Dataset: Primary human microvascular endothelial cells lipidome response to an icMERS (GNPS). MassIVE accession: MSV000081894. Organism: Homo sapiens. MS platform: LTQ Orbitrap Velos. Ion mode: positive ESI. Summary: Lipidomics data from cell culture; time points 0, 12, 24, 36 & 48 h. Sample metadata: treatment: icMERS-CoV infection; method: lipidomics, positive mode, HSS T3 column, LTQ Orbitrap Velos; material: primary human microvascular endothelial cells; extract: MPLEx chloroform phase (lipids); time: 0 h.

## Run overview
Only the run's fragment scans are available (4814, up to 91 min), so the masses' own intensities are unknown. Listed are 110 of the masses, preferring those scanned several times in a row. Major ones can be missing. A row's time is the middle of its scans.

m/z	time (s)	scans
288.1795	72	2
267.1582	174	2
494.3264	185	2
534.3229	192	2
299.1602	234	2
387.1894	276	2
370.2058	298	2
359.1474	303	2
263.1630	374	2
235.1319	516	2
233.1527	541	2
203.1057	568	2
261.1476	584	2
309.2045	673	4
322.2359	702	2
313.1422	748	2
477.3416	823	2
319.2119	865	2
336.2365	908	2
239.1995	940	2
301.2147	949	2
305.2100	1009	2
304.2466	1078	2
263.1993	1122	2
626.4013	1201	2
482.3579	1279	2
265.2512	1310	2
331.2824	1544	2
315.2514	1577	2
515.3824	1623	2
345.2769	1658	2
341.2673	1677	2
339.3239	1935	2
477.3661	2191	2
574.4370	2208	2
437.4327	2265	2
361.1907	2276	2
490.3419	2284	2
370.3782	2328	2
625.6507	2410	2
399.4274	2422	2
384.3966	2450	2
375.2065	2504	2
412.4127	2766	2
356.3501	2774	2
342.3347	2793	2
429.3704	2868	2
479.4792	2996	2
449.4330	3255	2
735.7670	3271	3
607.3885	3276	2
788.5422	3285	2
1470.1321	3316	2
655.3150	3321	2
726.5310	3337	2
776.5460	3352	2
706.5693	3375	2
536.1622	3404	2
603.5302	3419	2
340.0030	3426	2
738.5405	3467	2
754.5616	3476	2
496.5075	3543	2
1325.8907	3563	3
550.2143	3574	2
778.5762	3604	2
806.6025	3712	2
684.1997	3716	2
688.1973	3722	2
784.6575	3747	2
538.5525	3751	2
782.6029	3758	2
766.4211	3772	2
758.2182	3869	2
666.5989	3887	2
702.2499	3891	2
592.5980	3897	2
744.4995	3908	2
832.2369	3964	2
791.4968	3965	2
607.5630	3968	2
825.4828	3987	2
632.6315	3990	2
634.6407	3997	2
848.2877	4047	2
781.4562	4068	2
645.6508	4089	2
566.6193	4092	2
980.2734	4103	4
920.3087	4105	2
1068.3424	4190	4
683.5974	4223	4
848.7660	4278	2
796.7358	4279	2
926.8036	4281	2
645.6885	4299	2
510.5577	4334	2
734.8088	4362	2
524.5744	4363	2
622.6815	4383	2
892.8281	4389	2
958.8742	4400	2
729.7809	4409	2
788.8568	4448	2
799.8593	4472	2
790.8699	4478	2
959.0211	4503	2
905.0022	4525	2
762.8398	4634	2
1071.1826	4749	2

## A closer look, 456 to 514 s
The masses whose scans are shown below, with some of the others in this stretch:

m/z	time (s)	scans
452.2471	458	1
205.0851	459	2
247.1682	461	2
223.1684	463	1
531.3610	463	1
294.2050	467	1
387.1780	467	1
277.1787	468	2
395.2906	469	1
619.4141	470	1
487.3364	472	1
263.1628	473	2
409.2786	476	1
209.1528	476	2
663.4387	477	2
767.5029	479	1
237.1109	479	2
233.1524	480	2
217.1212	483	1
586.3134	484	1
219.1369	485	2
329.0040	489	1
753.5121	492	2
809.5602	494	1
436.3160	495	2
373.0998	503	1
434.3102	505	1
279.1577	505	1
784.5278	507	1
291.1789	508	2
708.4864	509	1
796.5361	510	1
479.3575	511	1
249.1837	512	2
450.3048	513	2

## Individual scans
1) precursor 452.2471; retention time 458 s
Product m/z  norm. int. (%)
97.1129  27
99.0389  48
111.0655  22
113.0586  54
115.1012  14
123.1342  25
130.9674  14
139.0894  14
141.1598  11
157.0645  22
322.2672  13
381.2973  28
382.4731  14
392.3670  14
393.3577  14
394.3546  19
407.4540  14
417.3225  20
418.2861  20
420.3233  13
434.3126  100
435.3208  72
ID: Fragments with one fitting formula: 111.0655 C4H7N4+.

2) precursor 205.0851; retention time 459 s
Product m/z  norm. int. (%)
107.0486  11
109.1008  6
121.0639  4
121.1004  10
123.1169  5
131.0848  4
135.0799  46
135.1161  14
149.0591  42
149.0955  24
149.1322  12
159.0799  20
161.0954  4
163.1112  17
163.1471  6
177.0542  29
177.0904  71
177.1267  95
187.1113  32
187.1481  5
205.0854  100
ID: Tentative composition C12H13O3+. Confidence 0.71.
Peaks:
- 205.0854 C12H13O3+ (precursor)
- 177.0904 C11H13O2+ (CO lost)
- 177.0542 C10H9O3+ (C2H4 lost)
- 161.0954 C11H13O+ (CO2 lost)
- 159.0799 C11H11O+ (CH2O2 lost)
- 149.0955 C10H13O+ (C2O2 lost)
- 149.0591 C9H9O2+ (C3H4O lost)
- 135.0799 C9H11O+ (C3H2O2 lost)
- 131.0848 C10H11+ (C2H2O3 lost)
- 121.1004 C9H13+ (C3O3 lost)
- 121.0639 C8H9O+ (C4H4O2 lost)
- 107.0486 C7H7O+ (C5H6O2 lost)

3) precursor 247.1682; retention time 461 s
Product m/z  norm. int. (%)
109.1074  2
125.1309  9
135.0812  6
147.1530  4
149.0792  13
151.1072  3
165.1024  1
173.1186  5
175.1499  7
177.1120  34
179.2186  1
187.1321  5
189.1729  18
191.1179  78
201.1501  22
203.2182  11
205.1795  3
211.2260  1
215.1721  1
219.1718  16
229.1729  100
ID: Ion formula C16H23O2+; adduct and structure open. This scan alone may not settle the call. Some main peaks are unassigned, so the spectrum may be mixed.

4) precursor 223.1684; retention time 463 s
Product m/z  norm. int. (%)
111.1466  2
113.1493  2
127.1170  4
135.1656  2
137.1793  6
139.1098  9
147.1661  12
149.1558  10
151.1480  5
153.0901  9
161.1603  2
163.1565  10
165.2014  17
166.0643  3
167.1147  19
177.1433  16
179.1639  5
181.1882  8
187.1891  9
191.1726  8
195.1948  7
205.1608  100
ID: Tentative composition C14H23O2+.

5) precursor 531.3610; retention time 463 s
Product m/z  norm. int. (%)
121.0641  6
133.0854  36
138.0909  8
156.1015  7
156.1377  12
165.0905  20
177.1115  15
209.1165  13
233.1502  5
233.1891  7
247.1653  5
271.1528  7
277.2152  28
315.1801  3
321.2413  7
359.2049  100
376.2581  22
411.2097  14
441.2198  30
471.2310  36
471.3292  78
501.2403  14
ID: Fragments with one fitting formula: 156.1377 C9H18NO+, 156.1015 C8H14NO2+, 138.0909 C8H12NO+, 133.0854 C6H13O3+. Possible markers: 133.0854 (polyethylene glycol unit).

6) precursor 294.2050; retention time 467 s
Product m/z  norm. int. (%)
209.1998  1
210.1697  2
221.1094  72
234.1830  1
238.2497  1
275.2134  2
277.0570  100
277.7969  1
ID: Tentative composition C17H28NO3+. Some main peaks are unassigned, so the spectrum may be mixed.

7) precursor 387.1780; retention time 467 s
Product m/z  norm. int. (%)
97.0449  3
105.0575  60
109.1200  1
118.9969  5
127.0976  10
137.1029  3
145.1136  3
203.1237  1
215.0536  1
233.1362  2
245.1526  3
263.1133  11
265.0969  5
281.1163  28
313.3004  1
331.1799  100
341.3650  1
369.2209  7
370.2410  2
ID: Tentative composition C22H27O6+. This scan alone may not settle the call. Some main peaks are unassigned, so the spectrum may be mixed.

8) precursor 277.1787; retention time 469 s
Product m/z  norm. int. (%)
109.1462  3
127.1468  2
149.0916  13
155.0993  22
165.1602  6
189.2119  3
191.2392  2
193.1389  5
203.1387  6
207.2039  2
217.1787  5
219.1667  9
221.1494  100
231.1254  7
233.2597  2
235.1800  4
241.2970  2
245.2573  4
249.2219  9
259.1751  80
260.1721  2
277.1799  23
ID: Tentative composition C17H25O3+. Some main peaks are unassigned, so the spectrum may be mixed.

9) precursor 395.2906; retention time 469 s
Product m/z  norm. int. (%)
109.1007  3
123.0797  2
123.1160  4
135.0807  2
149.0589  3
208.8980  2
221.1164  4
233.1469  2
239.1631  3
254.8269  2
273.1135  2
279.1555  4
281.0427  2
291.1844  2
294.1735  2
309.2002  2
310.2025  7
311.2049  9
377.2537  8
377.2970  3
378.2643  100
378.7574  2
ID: Losses from the precursor: NH3 to 378.2643. Tentative formulas, best first: C22H39N2O4+, score 0.61.

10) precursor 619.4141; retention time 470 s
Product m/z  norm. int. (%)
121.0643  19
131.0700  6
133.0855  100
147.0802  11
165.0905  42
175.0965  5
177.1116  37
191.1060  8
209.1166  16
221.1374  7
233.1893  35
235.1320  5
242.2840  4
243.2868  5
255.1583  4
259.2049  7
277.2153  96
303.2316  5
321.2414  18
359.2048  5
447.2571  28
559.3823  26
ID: Fragments with one fitting formula: 133.0855 C6H13O3+, 131.0700 C6H11O3+. Possible markers: 133.0855 (polyethylene glycol unit). Tentative formulas, best first: C31H59N2O10+, score 0.22.

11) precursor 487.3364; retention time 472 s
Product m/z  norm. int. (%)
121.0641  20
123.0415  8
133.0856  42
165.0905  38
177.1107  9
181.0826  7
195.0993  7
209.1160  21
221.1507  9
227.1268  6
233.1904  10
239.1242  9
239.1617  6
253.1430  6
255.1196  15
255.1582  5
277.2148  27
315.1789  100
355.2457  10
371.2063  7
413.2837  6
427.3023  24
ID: Fragments with one fitting formula: 133.0856 C6H13O3+. Possible markers: 133.0856 (polyethylene glycol unit).

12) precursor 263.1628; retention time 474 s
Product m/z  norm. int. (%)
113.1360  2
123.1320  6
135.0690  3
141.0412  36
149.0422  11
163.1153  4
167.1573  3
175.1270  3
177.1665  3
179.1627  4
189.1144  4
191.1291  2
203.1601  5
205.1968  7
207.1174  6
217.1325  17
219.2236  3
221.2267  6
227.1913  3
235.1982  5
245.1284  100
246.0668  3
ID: Ion formula C16H23O3+; adduct and structure open. This scan alone may not settle the call. Some main peaks are unassigned, so the spectrum may be mixed.

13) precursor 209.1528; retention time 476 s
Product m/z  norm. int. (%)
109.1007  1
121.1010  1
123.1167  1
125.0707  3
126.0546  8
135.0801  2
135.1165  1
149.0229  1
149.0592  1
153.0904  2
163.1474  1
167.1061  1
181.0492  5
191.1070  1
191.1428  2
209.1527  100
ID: C13H21O2+; most likely C13H20O2 as [M+H]+. No structure assigned.

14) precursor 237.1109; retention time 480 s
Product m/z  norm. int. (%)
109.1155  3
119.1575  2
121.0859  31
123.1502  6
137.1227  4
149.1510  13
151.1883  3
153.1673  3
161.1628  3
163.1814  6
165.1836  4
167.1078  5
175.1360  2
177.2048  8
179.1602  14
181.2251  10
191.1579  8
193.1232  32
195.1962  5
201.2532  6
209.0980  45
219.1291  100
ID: Ion formula C13H17O4+; adduct and structure open. This scan alone may not settle the call. Some main peaks are unassigned, so the spectrum may be mixed.

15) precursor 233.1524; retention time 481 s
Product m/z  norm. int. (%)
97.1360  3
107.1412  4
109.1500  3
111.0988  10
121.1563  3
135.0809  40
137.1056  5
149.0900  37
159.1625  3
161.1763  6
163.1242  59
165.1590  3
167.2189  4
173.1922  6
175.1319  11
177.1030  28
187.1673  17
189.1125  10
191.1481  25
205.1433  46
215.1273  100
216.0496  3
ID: Ion formula C15H21O2+; adduct and structure open. This scan alone may not settle the call. Some main peaks are unassigned, so the spectrum may be mixed.

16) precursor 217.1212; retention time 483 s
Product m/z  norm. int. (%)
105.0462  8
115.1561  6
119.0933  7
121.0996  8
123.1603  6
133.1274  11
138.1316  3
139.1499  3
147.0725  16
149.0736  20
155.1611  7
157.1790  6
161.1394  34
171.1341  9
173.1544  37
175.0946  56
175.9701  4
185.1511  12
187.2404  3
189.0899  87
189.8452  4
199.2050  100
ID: Ion formula C14H17O2+; adduct and structure open. This scan alone may not settle the call. Some main peaks are unassigned, so the spectrum may be mixed.

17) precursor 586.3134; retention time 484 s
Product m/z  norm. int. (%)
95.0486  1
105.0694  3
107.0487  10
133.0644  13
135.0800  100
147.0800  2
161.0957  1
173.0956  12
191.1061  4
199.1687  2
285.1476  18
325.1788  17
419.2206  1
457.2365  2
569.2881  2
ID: Tentatively CC(C)(c1ccc(O)cc1)c1ccc(OCC(O)COc2ccc(C(C)(C)c3ccc(OCC4CO4)cc3)cc2)cc1 (C36H40O6, [M+NH4]+). Confidence 0.54. Class: Benzene and substituted derivatives.
Peaks:
- 325.1788 C21H25O3+
- 285.1476 C18H21O3+
- 173.0956 C12H13O+
- 135.0800 C9H11O+
- 133.0644 C9H9O+
- 107.0487 C7H7O+
Chance of each structure for C36H40O6 [M+NH4]+:
- CC(C)(c1ccc(O)cc1)c1ccc(OCC(O)COc2ccc(C(C)(C)c3ccc(OCC4CO4)cc3)cc2)cc1, p=0.54
- CC1(C)c2ccc(cc2)OCC(O)COc2ccc(cc2)C(C)(C)c2ccc(cc2)OCC(O)COc2ccc1cc2, p=0.12
- something else, p=0.34

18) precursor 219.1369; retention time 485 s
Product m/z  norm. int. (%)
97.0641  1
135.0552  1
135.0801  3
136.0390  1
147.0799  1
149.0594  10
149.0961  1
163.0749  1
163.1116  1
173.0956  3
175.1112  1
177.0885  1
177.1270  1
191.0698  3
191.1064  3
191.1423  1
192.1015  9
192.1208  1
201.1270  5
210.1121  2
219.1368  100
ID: C14H19O2+; most likely C14H18O2 as [M+H]+. No structure assigned. Confidence 0.87.
Peaks:
- 219.1368 C14H19O2+ (precursor)
- 201.1270 C14H17O+ (H2O lost)
- 191.1423 C13H19O+ (CO lost)
- 191.1064 C12H15O2+ (C2H4 lost)
- 177.1270 C12H17O+ (C2H2O lost)
- 175.1112 C12H15O+ (C2H4O lost)
- 173.0956 C12H13O+ (C2H6O lost)
- 163.1116 C11H15O+ (C3H4O lost)
- 163.0749 C10H11O2+ (C4H8 lost)
- 149.0961 C10H13O+ (C4H6O lost)
- 149.0594 C9H9O2+ (C5H10 lost)
- 147.0799 C10H11O+ (C4H8O lost)
- 135.0801 C9H11O+ (C5H8O lost)
- 97.0641 C6H9O+

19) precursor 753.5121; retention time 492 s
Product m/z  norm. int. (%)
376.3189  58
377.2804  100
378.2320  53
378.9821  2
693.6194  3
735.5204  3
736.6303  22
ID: Tentative formulas, best first: C40H74NaO11+, score 0.09.

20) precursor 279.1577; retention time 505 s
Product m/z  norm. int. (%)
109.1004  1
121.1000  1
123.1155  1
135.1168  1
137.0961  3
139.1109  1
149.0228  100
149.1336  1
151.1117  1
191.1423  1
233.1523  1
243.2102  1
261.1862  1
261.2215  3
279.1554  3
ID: C16H23O4+; most likely C16H22O4 as [M+H]+. No structure assigned. Confidence 0.98. Class: Benzene and substituted derivatives.
Peaks:
- 279.1554 C16H23O4+ (precursor)
- 149.0228 C8H5O3+

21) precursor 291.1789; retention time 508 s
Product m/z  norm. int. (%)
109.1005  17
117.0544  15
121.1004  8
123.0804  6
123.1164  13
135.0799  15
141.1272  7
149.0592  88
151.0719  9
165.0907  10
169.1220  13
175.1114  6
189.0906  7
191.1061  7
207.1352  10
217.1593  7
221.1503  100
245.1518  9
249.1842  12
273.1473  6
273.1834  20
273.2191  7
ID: Fragments with one fitting formula: 169.1220 C10H17O2+, 141.1272 C9H17O+, 135.0799 C9H11O+, 123.1164 C9H15+, 123.0804 C8H11O+, 121.1004 C9H13+, 117.0544 C5H9O3+, 109.1005 C8H13+.

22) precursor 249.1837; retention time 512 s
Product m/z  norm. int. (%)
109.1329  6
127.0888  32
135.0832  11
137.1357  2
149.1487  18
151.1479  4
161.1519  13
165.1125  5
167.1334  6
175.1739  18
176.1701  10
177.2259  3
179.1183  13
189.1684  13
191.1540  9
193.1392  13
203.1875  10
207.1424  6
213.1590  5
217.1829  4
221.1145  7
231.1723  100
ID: Tentative composition C16H25O2+. Some main peaks are unassigned, so the spectrum may be mixed.

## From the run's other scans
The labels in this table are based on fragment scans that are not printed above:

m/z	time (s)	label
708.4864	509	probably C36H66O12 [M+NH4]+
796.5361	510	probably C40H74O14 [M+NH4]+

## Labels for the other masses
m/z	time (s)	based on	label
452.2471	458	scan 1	no label
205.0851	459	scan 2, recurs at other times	tentatively C12H13O3+ (perhaps background, or a peak's tail)
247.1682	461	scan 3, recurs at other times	probably C16H23O2+ (the spectrum may be mixed) (perhaps background, or a peak's tail)
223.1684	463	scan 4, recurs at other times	tentatively C14H23O2+ (perhaps background, or a peak's tail)
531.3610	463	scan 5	no label
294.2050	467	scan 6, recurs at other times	tentatively C17H28NO3+ (the spectrum may be mixed) (perhaps background, or a peak's tail)
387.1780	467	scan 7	tentatively C22H27O6+ (the spectrum may be mixed)
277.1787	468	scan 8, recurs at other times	tentatively C17H25O3+ (the spectrum may be mixed) (perhaps background, or a peak's tail)
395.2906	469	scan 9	no label
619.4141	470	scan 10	no label
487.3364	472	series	probably a PEG-type polymer or detergent, in a series with steps of C2H4O
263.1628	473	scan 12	probably C16H23O3+ (the spectrum may be mixed)
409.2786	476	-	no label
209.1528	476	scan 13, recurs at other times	probably C13H20O2 [M+H]+ (perhaps background, or a peak's tail)
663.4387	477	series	probably a PEG-type polymer or detergent, in a series with steps of C2H4O
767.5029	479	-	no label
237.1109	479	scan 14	probably C13H17O4+ (the spectrum may be mixed)
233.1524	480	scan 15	probably C15H21O2+ (the spectrum may be mixed)
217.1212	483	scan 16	probably C14H17O2+ (the spectrum may be mixed)
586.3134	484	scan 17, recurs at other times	tentatively CC(C)(c1ccc(O)cc1)c1ccc(OCC(O)COc2ccc(C(C)(C)c3ccc(OCC4CO4)cc3)cc2)cc1, C36H40O6 [M+NH4]+, usually a lab contaminant (perhaps background, or a peak's tail)
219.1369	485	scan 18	probably C14H18O2 [M+H]+
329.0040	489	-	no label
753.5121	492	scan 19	no label
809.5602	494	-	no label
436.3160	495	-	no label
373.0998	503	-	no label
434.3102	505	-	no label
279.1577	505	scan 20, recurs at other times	probably C16H22O4 [M+H]+ (perhaps background, or a peak's tail)
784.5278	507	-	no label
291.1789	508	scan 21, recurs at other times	no label (perhaps background, or a peak's tail)
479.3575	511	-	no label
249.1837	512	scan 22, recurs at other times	tentatively C16H25O2+ (the spectrum may be mixed) (perhaps background, or a peak's tail)
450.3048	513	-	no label